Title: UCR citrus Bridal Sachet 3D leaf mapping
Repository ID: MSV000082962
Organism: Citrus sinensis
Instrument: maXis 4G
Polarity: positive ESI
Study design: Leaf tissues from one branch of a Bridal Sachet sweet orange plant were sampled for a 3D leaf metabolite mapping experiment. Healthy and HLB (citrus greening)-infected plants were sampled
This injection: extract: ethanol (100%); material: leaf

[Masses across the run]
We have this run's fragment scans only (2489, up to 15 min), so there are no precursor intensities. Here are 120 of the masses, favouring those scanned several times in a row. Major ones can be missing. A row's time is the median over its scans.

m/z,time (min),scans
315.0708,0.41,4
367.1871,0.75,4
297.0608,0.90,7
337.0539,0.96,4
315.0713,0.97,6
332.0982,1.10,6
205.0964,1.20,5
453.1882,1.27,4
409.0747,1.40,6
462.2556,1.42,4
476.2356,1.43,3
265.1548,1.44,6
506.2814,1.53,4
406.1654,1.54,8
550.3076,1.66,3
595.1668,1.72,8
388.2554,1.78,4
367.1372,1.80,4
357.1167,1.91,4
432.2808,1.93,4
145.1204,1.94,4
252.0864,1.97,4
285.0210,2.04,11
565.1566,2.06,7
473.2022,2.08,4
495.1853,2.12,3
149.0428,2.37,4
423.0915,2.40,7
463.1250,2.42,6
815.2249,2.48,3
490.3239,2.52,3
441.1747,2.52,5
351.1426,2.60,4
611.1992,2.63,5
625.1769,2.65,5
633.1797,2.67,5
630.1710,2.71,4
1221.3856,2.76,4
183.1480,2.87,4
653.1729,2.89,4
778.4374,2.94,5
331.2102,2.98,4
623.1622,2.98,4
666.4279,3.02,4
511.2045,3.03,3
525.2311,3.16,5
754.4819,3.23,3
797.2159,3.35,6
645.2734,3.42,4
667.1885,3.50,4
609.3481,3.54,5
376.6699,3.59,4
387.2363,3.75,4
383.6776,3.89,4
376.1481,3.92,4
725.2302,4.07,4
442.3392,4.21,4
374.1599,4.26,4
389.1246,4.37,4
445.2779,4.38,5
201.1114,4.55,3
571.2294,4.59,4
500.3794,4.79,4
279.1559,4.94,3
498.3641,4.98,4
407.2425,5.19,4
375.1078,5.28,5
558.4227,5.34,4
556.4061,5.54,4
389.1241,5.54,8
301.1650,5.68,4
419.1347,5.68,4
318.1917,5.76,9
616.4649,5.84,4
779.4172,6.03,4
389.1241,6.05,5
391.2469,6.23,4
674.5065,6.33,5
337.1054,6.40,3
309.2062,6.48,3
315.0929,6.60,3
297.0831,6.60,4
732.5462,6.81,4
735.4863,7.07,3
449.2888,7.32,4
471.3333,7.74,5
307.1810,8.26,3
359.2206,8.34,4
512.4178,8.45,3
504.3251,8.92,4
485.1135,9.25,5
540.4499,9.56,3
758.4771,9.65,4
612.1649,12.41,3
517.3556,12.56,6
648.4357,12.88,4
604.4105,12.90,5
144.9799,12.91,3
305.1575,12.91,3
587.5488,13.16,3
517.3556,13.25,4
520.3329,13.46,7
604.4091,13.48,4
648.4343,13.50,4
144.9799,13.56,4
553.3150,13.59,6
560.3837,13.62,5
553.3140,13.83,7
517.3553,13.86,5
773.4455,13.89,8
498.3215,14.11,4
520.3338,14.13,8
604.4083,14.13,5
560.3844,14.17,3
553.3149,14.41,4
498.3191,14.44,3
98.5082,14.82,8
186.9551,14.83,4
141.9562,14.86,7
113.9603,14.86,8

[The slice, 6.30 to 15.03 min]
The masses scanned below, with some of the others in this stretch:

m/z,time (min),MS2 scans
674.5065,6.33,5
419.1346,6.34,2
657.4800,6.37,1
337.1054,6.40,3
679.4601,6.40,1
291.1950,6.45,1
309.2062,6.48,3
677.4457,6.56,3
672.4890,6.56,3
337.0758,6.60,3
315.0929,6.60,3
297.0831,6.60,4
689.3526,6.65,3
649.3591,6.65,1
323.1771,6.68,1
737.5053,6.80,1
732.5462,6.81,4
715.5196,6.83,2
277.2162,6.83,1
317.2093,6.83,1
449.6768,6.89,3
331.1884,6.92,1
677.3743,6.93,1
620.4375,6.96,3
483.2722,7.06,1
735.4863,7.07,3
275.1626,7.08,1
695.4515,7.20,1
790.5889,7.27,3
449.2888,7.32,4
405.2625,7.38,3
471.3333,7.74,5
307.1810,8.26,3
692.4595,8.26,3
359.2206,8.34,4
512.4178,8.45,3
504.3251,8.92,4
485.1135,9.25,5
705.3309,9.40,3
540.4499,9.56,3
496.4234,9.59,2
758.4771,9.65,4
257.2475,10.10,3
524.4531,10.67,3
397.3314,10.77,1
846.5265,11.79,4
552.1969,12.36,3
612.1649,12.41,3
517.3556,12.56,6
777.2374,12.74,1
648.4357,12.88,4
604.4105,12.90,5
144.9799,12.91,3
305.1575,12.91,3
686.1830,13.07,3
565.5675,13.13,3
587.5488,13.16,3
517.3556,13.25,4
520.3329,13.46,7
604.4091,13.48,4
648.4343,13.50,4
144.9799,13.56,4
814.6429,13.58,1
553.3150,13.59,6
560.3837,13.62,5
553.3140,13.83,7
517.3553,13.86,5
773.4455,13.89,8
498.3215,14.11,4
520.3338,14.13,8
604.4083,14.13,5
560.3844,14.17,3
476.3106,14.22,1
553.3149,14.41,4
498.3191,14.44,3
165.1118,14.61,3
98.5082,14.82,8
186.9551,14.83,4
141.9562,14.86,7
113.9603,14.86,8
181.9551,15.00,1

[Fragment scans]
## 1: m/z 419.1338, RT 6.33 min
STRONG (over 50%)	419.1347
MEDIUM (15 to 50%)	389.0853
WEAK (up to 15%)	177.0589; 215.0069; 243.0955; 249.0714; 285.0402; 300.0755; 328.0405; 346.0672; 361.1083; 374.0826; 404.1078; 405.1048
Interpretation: Composition C21H23O9+; not identified further. This scan alone may not settle the call.

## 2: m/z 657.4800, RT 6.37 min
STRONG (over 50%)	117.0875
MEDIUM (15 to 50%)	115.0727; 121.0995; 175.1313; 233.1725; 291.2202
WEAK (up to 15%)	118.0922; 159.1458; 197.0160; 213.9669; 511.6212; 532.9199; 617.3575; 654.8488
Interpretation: Ion formula probably C33H69O12+. Some main peaks are unassigned, so the spectrum may be mixed.

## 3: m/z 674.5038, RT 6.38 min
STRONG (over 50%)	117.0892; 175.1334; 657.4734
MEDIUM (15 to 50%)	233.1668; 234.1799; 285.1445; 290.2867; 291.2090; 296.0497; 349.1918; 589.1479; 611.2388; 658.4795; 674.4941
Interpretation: Composition C33H72NO12+; not identified further. This ion alone may not settle the call.

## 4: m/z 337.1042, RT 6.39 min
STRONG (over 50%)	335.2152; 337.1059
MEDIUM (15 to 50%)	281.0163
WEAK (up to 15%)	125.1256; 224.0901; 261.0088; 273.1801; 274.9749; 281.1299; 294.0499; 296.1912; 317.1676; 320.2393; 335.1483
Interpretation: Ion formula probably C18H18NaO5+. This ion alone may not settle the call. Some main peaks are unassigned, so the spectrum may be mixed.

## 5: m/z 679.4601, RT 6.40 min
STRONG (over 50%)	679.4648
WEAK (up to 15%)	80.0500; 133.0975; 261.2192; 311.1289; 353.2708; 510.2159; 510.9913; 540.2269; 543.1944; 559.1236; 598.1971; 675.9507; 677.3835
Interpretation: Ion formula probably C33H68NaO12+. This ion alone may not settle the call.

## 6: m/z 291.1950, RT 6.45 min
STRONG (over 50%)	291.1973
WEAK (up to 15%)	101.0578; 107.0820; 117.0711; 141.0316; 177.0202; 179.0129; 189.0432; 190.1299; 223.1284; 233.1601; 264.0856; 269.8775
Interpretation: Composition C18H27O3+; not identified further. This scan alone may not settle the call.

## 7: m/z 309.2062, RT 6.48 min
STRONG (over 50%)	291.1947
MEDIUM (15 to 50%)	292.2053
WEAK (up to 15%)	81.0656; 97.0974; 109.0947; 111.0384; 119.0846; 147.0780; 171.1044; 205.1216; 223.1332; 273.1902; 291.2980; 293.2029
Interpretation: Likely formula C18H28O4 ([M+H]+, ion C18H29O4+).
Fragment ions:
- 291.1947 C18H27O3+ (H2O lost)
- 223.1332 C13H19O3+ (C5H10O lost)
- 205.1216 C13H17O2+
- 119.0846 C9H11+

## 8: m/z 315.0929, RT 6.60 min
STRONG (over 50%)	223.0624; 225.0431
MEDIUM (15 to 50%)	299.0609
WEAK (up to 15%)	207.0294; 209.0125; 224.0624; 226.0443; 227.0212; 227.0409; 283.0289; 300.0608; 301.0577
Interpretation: Likely siloxane background ion.

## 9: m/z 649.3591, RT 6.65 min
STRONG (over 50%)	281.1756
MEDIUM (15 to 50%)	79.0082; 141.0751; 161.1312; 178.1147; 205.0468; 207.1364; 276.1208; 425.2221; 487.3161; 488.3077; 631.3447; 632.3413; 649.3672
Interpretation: Losses from the precursor: H2O to 631.3447. By mass alone: 141.0751 C5H9N4O+. No formula scored well. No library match.

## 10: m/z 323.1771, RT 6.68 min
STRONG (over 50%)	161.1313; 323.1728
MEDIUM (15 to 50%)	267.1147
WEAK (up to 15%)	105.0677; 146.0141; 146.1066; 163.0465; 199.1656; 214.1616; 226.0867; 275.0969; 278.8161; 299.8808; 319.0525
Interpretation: Likely formula C20H22N2O2 ([M+H]+, ion C20H23N2O2+). This scan alone may not settle the call.
Structure candidates for C20H22N2O2 [M+H]+, most likely first:
- N-[2-(4-tert-butylphenyl)ethyl]-2-cyano-4-hydroxybenzamide, CC(C)(C)c1ccc(CCNC(=O)c2ccc(O)cc2C#N)cc1 10%
- not listed 90%
Fragment ions:
- 323.1728 C20H23N2O2+ precursor
- 226.0867 C14H12NO2+ (C6H11N lost)
- 161.1313 C12H17+

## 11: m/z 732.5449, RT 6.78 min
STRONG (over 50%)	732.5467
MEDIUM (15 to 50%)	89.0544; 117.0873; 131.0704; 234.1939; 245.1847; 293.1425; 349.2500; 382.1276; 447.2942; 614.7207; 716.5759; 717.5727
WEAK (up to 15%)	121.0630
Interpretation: Ion formula probably C36H78NO13+. This ion alone may not settle the call.

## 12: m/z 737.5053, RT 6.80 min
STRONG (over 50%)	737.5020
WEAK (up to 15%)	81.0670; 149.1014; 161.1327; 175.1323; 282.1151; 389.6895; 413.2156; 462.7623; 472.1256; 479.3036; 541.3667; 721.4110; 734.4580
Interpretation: Ion formula probably C36H74NaO13+. This ion alone may not settle the call.

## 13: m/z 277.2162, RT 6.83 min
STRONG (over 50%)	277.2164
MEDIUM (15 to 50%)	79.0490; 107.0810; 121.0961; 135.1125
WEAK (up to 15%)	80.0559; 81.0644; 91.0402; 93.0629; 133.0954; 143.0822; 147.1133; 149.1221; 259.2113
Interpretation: Composition C18H29O2+; not identified further. This scan alone may not settle the call. Some main peaks are unassigned, so the spectrum may be mixed.

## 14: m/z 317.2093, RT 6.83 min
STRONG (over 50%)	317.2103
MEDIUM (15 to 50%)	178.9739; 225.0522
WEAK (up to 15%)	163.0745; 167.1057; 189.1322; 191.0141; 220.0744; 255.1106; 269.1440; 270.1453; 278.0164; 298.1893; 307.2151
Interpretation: Ion formula probably C20H29O3+. This scan alone may not settle the call.

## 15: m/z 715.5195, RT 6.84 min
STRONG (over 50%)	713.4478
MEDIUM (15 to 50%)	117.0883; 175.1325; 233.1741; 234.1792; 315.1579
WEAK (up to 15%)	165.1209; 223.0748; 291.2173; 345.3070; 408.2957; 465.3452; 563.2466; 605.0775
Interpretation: Ion formula probably C36H75O13+. This scan alone may not settle the call. Some main peaks are unassigned, so the spectrum may be mixed.

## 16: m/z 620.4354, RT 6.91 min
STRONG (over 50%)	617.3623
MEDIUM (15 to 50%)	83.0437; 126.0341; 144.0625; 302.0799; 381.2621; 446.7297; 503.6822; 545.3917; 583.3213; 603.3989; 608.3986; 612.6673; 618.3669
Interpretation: Composition C32H62NO10+; not identified further. This scan alone may not settle the call. Some main peaks are unassigned, so the spectrum may be mixed.

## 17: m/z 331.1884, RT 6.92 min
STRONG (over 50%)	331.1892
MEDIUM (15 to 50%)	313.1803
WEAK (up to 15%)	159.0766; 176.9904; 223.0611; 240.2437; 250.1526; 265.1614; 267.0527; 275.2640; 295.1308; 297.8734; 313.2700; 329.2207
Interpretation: Ion formula probably C20H27O4+. This scan alone may not settle the call.

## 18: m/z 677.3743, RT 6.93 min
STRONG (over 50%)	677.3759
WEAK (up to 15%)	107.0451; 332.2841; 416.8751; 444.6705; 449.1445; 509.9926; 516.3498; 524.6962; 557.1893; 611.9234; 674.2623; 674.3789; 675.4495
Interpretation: Ion formula probably C31H58NaO14+. This ion alone may not settle the call.

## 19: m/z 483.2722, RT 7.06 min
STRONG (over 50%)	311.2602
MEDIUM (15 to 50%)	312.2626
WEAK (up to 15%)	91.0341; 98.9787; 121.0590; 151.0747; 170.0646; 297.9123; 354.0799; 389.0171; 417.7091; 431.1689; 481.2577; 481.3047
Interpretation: Ranked ion formulas (unconfirmed): C24H39N2O8+ 0.24. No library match.

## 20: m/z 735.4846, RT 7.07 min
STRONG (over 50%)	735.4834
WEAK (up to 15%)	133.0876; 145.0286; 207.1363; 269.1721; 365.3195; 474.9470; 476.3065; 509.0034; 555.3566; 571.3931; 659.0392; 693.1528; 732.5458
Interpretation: Ion formula probably C38H71O13+. This ion alone may not settle the call.

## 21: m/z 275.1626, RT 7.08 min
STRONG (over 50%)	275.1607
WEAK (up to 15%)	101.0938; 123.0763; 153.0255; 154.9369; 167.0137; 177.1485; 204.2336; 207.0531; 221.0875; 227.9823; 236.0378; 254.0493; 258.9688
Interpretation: Composition C15H24NaO3+; not identified further. This ion alone may not settle the call.

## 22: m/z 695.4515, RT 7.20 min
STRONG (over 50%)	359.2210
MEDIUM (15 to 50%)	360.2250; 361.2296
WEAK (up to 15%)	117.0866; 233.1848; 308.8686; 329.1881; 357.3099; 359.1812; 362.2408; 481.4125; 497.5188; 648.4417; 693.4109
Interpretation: Ion formula probably C40H64NaO8+. This scan alone may not settle the call.
Fragment ions:
- 357.3099 C23H42NaO+
- 233.1848 C14H26NaO+

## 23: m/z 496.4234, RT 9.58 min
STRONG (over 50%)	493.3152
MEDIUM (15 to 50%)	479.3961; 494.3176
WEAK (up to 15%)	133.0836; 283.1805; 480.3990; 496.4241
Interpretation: Likely formula C26H54O7 ([M+NH4]+, ion C26H58NO7+). Some main peaks are unassigned, so the spectrum may be mixed.

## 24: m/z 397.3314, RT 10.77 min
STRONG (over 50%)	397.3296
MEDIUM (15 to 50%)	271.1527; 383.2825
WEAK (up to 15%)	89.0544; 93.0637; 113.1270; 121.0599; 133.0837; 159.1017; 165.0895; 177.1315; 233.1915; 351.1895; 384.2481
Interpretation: Composition C22H46NaO4+; not identified further. This ion alone may not settle the call.

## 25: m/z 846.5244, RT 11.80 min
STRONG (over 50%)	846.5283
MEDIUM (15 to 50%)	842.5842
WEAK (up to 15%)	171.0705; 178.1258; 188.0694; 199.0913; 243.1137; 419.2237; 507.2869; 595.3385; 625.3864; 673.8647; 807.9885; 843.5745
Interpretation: No formula scored well. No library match.

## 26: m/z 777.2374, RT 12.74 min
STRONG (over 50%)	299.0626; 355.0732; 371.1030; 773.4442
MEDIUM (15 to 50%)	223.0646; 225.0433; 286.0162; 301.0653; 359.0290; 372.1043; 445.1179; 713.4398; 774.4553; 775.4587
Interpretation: Likely siloxane background ion. This scan alone may not settle the call.

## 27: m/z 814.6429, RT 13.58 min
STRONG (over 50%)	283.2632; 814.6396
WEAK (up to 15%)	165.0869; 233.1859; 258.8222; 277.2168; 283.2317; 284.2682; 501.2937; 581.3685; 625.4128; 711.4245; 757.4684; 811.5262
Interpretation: Likely formula C46H84O10 ([M+NH4]+, ion C46H88NO10+). This scan alone may not settle the call.
Structure candidates for C46H84O10 [M+NH4]+, most likely first:
- CCCCCCCCCCCCCCCC(=O)OCCOCCOCCOCCOCCOCCOCCOCCOc1ccc(CCCCCCCC)cc1 40%
- not listed 60%
Fragment ions:
- 814.6396 C46H88NO10+ precursor
- 283.2632 C18H35O2+
- 277.2168 C18H29O2+

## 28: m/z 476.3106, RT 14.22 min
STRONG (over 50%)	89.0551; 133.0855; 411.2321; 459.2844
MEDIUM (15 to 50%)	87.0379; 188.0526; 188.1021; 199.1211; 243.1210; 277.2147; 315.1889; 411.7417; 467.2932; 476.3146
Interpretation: Ion formula probably C26H42N3O5+.
Fragment ions:
- 476.3146 C26H42N3O5+ precursor
- 459.2844 C26H39N2O5+ (NH3 lost)
- 315.1889 C15H27N2O5+
- 277.2147 C18H29O2+
- 243.1210 C12H19O5+
- 199.1211 C13H15N2+
- 188.1021 C7H14N3O3+

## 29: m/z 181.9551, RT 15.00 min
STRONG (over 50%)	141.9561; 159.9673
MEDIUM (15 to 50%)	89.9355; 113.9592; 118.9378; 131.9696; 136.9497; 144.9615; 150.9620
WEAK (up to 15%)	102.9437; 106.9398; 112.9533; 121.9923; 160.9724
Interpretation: Likely inorganic or metal-containing ion. This scan alone may not settle the call.

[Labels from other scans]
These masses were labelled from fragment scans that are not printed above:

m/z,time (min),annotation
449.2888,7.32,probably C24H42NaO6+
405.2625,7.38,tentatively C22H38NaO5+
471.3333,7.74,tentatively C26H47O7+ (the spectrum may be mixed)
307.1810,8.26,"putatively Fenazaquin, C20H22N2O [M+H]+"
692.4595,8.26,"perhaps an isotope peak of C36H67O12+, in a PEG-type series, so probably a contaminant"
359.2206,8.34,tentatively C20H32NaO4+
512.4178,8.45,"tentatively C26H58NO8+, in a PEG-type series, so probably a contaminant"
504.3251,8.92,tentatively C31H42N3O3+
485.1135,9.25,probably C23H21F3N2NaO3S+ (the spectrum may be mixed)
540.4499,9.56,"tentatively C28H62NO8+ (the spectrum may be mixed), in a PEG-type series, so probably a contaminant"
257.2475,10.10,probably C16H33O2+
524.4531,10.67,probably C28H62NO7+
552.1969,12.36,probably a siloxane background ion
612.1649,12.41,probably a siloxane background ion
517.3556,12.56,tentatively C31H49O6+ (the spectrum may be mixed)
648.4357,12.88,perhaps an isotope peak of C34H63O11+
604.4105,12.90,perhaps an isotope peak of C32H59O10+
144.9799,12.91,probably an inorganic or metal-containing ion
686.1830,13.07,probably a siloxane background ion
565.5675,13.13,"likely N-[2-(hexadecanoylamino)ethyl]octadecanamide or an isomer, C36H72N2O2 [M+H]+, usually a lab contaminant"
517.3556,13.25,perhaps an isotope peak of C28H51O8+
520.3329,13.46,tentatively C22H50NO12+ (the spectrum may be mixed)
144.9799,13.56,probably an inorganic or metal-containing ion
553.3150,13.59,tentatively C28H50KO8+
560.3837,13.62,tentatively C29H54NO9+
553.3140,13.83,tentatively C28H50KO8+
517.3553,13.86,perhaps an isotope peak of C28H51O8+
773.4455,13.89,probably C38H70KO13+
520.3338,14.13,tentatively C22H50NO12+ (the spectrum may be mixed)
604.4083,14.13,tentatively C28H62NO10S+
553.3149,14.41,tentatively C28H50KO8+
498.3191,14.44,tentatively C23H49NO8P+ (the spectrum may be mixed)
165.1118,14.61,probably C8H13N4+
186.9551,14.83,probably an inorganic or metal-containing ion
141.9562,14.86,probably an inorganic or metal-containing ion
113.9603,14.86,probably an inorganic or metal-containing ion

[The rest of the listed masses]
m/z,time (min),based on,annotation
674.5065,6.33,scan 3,probably C33H72NO12+
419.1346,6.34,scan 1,probably C21H23O9+
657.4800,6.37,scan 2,tentatively C33H69O12+ (the spectrum may be mixed)
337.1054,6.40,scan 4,tentatively C18H18NaO5+ (the spectrum may be mixed)
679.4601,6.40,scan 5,tentatively C33H68NaO12+
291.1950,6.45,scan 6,probably C18H27O3+
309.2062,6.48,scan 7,probably C18H28O4 [M+H]+
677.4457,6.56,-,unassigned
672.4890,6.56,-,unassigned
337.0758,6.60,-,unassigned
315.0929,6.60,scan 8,probably a siloxane background ion
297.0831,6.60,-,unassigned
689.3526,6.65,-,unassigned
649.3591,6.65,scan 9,unassigned
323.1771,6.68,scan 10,probably C20H22N2O2 [M+H]+
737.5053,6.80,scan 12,tentatively C36H74NaO13+
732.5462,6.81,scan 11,tentatively C36H78NO13+
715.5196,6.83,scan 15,tentatively C36H75O13+ (the spectrum may be mixed)
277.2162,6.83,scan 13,probably C18H29O2+ (the spectrum may be mixed)
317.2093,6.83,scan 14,tentatively C20H29O3+
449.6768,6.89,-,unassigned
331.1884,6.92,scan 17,tentatively C20H27O4+
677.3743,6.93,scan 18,tentatively C31H58NaO14+
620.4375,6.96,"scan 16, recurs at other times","probably C32H62NO10+ (the spectrum may be mixed) (perhaps background, or a peak's tail)"
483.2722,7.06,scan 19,unassigned
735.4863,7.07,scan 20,tentatively C38H71O13+
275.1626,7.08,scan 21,probably C15H24NaO3+
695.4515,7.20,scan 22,tentatively C40H64NaO8+
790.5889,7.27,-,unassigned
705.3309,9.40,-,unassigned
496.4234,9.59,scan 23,"probably C26H54O7 [M+NH4]+ (the spectrum may be mixed), in a PEG-type series, so probably a contaminant"
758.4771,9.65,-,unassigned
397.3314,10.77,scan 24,probably C22H46NaO4+
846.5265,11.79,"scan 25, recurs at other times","unassigned (perhaps background, or a peak's tail)"
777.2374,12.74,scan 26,probably a siloxane background ion
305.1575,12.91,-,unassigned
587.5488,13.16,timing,"probably [M+Na]+ of the molecule that gives 565.5675 (likely N-[2-(hexadecanoylamino)ethyl]octadecanamide or an isomer), usually a lab contaminant"
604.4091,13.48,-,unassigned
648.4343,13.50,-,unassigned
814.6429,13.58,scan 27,probably C46H84O10 [M+NH4]+
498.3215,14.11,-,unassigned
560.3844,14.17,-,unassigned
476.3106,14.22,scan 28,tentatively C26H42N3O5+
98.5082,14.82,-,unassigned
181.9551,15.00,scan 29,probably an inorganic or metal-containing ion

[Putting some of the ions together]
- At 13.13 min, 2 masses probably come from one molecule, likely N-[2-(hexadecanoylamino)ethyl]octadecanamide or an isomer (C36H72N2O2), usually a lab contaminant: 565.5675 [M+H]+ and 587.5488 [M+Na]+.